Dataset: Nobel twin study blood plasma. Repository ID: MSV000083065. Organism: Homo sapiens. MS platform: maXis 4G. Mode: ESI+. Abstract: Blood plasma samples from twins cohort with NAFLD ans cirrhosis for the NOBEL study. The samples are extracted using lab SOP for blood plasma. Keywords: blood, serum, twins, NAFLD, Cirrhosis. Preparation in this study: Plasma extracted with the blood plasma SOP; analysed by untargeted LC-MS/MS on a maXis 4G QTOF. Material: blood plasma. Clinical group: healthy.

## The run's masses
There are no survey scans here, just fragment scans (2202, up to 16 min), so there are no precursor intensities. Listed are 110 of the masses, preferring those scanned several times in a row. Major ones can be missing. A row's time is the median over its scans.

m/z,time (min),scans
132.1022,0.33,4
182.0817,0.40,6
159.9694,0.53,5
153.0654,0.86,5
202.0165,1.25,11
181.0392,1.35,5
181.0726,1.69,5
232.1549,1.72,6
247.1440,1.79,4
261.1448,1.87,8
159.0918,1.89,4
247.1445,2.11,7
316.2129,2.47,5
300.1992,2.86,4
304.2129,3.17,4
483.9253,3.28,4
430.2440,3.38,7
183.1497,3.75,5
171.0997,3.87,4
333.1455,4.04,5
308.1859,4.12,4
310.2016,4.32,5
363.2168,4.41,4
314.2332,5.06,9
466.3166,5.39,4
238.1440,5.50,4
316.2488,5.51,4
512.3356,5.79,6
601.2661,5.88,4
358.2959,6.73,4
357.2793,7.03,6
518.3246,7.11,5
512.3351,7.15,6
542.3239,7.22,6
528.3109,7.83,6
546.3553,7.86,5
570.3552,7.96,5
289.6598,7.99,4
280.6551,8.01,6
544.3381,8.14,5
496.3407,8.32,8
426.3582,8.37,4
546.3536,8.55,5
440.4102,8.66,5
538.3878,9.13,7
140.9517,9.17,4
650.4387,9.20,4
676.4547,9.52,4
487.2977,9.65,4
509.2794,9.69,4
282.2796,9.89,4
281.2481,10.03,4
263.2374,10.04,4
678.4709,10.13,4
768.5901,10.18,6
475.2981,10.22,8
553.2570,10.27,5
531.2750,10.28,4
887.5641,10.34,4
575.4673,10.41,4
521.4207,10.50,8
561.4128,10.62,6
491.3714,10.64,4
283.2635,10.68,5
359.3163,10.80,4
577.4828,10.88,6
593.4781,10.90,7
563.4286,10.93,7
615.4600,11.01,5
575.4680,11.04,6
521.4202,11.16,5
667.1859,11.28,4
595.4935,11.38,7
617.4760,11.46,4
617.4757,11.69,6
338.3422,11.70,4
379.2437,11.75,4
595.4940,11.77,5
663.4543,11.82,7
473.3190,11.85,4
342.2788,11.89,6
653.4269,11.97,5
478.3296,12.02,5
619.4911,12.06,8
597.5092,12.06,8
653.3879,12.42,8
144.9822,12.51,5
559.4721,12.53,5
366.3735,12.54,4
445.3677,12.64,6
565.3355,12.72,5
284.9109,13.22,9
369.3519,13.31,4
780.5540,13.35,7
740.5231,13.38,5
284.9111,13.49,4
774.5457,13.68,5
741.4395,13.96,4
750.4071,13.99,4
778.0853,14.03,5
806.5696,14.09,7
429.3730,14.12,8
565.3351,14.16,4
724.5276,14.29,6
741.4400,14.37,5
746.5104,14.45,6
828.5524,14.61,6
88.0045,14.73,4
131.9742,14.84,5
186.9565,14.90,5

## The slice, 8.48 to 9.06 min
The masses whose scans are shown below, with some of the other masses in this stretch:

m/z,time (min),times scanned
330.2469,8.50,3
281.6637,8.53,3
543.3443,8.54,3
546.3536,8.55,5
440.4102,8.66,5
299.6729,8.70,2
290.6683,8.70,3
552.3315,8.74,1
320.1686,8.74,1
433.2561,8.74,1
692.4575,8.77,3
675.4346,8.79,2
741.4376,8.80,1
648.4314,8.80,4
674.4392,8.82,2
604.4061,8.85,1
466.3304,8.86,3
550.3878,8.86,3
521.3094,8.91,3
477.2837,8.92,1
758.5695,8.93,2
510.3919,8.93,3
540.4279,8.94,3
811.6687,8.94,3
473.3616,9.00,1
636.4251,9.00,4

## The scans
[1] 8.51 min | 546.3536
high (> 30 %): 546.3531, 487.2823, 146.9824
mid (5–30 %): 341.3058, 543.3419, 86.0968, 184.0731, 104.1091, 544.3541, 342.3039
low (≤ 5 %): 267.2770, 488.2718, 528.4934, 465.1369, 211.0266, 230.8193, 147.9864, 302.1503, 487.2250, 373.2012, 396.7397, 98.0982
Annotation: Composition C26H54NNaO7P+; not identified further. (p = 1.00). Class: Glycerophospholipids.
Peaks: m/z 546.3531 C26H54NNaO7P+ precursor; m/z 341.3058 C21H41O3+; m/z 302.1503 C12H26NNaO4P+; m/z 146.9824 C2H5NaO4P+; m/z 86.0968 C5H12N+

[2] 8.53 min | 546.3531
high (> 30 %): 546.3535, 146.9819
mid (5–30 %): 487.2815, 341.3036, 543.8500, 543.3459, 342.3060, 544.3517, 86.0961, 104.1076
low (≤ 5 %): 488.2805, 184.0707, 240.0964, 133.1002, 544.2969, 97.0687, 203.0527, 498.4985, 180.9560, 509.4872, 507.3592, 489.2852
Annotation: Probably LPC 18:0, C26H54NO7P, as [M+Na]+. (p = 0.74).
Peaks: m/z 546.3535 C26H54NNaO7P+ precursor; m/z 487.2815 C23H45NaO7P+ loss of C3H9N; m/z 146.9819 C2H5NaO4P+; m/z 104.1076 C5H14NO+; m/z 86.0961 C5H12N+

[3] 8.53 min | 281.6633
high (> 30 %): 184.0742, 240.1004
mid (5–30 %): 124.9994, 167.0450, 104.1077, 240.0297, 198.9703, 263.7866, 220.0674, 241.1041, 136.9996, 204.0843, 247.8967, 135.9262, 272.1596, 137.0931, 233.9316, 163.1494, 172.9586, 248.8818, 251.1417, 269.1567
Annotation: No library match. No formula scored well.

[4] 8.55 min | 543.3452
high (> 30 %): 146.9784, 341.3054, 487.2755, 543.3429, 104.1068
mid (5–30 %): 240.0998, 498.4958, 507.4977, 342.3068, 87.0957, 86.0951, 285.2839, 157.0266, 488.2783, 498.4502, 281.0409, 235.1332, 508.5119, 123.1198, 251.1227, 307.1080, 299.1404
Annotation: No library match. No formula scored well. Fragments with one fitting formula: 104.1068 C5H14NO+.

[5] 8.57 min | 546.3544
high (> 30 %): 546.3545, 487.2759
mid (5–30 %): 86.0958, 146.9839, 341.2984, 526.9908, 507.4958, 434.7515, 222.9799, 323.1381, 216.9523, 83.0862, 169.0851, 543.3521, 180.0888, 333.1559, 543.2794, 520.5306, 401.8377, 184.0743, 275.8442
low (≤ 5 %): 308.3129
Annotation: Ion formula probably C26H54NNaO7P+.

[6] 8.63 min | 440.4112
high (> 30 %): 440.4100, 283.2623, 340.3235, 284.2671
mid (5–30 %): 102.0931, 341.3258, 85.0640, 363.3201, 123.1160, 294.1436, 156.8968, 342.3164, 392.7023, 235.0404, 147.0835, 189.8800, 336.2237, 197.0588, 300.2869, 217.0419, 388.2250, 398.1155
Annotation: Ion formula probably C27H54NO3+. A better scan would help confirm this.

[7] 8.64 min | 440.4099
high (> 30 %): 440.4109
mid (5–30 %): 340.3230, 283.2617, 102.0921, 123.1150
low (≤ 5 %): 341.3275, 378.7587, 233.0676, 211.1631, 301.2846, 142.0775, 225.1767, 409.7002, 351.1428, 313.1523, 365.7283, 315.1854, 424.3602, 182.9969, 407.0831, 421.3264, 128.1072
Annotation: Ion formula probably C27H54NO3+.

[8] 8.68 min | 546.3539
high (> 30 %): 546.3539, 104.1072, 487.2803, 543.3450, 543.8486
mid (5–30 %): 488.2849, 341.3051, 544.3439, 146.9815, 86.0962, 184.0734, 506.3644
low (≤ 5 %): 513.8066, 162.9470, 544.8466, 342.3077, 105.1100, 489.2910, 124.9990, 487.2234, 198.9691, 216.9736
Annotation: A weak lead: LPC 18:0, C26H54NO7P, [M+Na]+. (p = 0.54).
Peaks: m/z 546.3539 C26H54NNaO7P+ precursor; m/z 487.2803 C23H45NaO7P+ loss of C3H9N; m/z 341.3051 C21H41O3+; m/z 146.9815 C2H5NaO4P+; m/z 104.1072 C5H14NO+; m/z 86.0962 C5H12N+

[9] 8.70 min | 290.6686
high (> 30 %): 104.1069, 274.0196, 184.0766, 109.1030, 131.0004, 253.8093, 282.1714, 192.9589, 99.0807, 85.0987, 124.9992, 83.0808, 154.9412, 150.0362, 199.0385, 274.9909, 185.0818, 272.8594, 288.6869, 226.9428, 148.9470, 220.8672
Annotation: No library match. No formula scored well.

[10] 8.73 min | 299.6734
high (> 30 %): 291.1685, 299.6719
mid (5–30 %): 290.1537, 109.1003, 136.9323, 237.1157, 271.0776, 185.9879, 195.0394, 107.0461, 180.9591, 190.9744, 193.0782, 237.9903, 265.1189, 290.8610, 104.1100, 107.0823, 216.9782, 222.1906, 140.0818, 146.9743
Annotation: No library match. No formula scored well.

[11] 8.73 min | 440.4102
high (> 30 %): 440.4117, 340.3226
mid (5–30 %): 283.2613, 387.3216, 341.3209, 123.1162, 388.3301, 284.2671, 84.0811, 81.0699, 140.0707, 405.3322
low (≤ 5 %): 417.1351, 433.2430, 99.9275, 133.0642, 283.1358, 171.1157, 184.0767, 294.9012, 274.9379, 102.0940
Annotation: Ion formula probably C27H54NO3+.

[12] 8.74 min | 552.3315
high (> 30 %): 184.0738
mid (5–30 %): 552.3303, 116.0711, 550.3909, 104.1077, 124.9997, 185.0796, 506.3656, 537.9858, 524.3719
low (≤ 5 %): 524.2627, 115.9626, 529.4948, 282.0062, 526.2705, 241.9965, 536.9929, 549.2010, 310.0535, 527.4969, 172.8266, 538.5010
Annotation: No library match. No formula scored well. Fragments with one fitting formula: 116.0711 C5H10NO2+, 104.1077 C5H14NO+.

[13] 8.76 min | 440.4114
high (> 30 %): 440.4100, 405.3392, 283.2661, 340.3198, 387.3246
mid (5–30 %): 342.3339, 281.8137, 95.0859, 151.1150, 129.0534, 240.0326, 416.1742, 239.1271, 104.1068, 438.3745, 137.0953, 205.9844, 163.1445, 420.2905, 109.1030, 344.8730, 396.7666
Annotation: Ion formula probably C27H54NO3+. A better scan would help confirm this. Much of the strong signal is not assigned to this ion.

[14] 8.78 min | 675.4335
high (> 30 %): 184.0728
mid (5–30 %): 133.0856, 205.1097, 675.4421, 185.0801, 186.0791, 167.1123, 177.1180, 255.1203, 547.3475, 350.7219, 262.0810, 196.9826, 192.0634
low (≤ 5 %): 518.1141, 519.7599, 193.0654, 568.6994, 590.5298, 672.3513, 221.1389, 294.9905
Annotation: Ion formula probably C34H64N2O9P+. This ion alone may not settle the call. (p = 0.58).
Peaks: m/z 675.4421 C34H64N2O9P+ precursor; m/z 193.0654 C14H9O+; m/z 184.0728 C5H15NO4P+

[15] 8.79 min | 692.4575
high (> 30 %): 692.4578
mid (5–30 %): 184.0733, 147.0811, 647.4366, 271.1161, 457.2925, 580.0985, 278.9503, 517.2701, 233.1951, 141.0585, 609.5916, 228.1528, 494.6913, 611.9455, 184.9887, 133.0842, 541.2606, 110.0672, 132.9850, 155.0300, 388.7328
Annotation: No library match. No formula scored well. Neutral losses: CH3NO to 647.4366.

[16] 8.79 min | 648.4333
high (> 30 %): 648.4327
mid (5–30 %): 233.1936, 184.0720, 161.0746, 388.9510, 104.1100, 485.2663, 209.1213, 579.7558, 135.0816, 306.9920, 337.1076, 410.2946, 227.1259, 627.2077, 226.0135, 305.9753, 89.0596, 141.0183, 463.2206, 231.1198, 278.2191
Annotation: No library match. No formula scored well. Fragments with one fitting formula: 141.0183 C6H5O4+, 89.0596 C4H9O2+.

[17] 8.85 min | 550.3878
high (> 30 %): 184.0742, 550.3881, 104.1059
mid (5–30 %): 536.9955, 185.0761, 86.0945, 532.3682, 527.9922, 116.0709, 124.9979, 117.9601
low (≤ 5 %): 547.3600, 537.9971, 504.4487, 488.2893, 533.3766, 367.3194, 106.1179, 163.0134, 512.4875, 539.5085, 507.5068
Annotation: LPC 20:1, C28H56NO7P, [M+H]+; lysophosphatidylcholine by its class-specific fragments.
Peaks: m/z 550.3881 C28H57NO7P+ precursor; m/z 184.0742 C5H15NO4P+; m/z 116.0709 C5H10NO2+

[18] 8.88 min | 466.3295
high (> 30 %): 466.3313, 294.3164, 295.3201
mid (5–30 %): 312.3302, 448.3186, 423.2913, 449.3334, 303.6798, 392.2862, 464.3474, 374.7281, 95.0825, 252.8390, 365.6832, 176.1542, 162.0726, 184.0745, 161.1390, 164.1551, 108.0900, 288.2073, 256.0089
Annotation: Probably LPE O-18:1, C23H48NO6P, as [M+H]+.

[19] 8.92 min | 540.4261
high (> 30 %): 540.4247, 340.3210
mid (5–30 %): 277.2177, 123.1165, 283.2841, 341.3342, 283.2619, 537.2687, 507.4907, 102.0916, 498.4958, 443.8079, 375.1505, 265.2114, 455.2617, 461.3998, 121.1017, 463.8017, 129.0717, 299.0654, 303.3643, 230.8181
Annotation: Ion formula probably C31H58NO6+.

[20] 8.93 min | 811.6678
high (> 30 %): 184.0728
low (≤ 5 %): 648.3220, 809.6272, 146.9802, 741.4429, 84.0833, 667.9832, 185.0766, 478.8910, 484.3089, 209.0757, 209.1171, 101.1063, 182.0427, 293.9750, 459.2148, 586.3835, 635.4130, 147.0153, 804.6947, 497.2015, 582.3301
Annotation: Probably SM 42:3;O2, C47H91N2O6P, as [M+H]+. (p = 0.75).
Peaks: m/z 184.0728 C5H15NO4P+

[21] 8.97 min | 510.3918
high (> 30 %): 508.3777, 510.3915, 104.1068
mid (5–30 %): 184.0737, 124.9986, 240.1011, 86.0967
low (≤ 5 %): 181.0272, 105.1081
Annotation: Composition C26H57NO6P+; not identified further.

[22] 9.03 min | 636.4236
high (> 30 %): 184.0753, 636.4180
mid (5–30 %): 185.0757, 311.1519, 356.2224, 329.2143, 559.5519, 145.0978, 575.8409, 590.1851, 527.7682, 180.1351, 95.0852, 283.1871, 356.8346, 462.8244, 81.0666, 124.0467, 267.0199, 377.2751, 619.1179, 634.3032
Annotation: A weak lead: PS O-26:1, C32H62NO9P, [M+H]+. (p = 0.58).
Peaks: m/z 636.4180 C32H63NO9P+ precursor; m/z 329.2143 C24H27N+•; m/z 311.1519 C19H21NO3+•; m/z 184.0753 C12H10NO+; m/z 95.0852 C7H11+

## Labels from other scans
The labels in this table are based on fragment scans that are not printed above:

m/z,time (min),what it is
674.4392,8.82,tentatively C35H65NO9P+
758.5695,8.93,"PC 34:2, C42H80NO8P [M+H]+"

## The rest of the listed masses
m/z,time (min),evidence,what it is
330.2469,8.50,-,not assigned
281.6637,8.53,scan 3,not assigned
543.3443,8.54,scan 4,not assigned
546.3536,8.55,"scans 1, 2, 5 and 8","likely LPC 18:0, C26H54NO7P [M+Na]+"
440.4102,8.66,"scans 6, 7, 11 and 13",tentatively C27H54NO3+
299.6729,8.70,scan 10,not assigned
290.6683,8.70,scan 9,not assigned
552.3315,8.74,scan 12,not assigned
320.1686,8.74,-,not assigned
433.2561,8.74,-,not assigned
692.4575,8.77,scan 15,not assigned
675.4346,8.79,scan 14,tentatively C34H64N2O9P+
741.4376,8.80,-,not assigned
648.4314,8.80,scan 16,not assigned
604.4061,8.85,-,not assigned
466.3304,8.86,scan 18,"likely LPE O-18:1, C23H48NO6P [M+H]+"
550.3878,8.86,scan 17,"LPC 20:1, C28H56NO7P [M+H]+"
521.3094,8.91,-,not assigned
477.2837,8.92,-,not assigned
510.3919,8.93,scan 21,probably C26H57NO6P+
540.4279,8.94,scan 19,tentatively C31H58NO6+
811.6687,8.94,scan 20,"likely SM 42:3;O2, C47H91N2O6P [M+H]+"
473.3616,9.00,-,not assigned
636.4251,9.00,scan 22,"tentatively PS O-26:1, C32H62NO9P [M+H]+"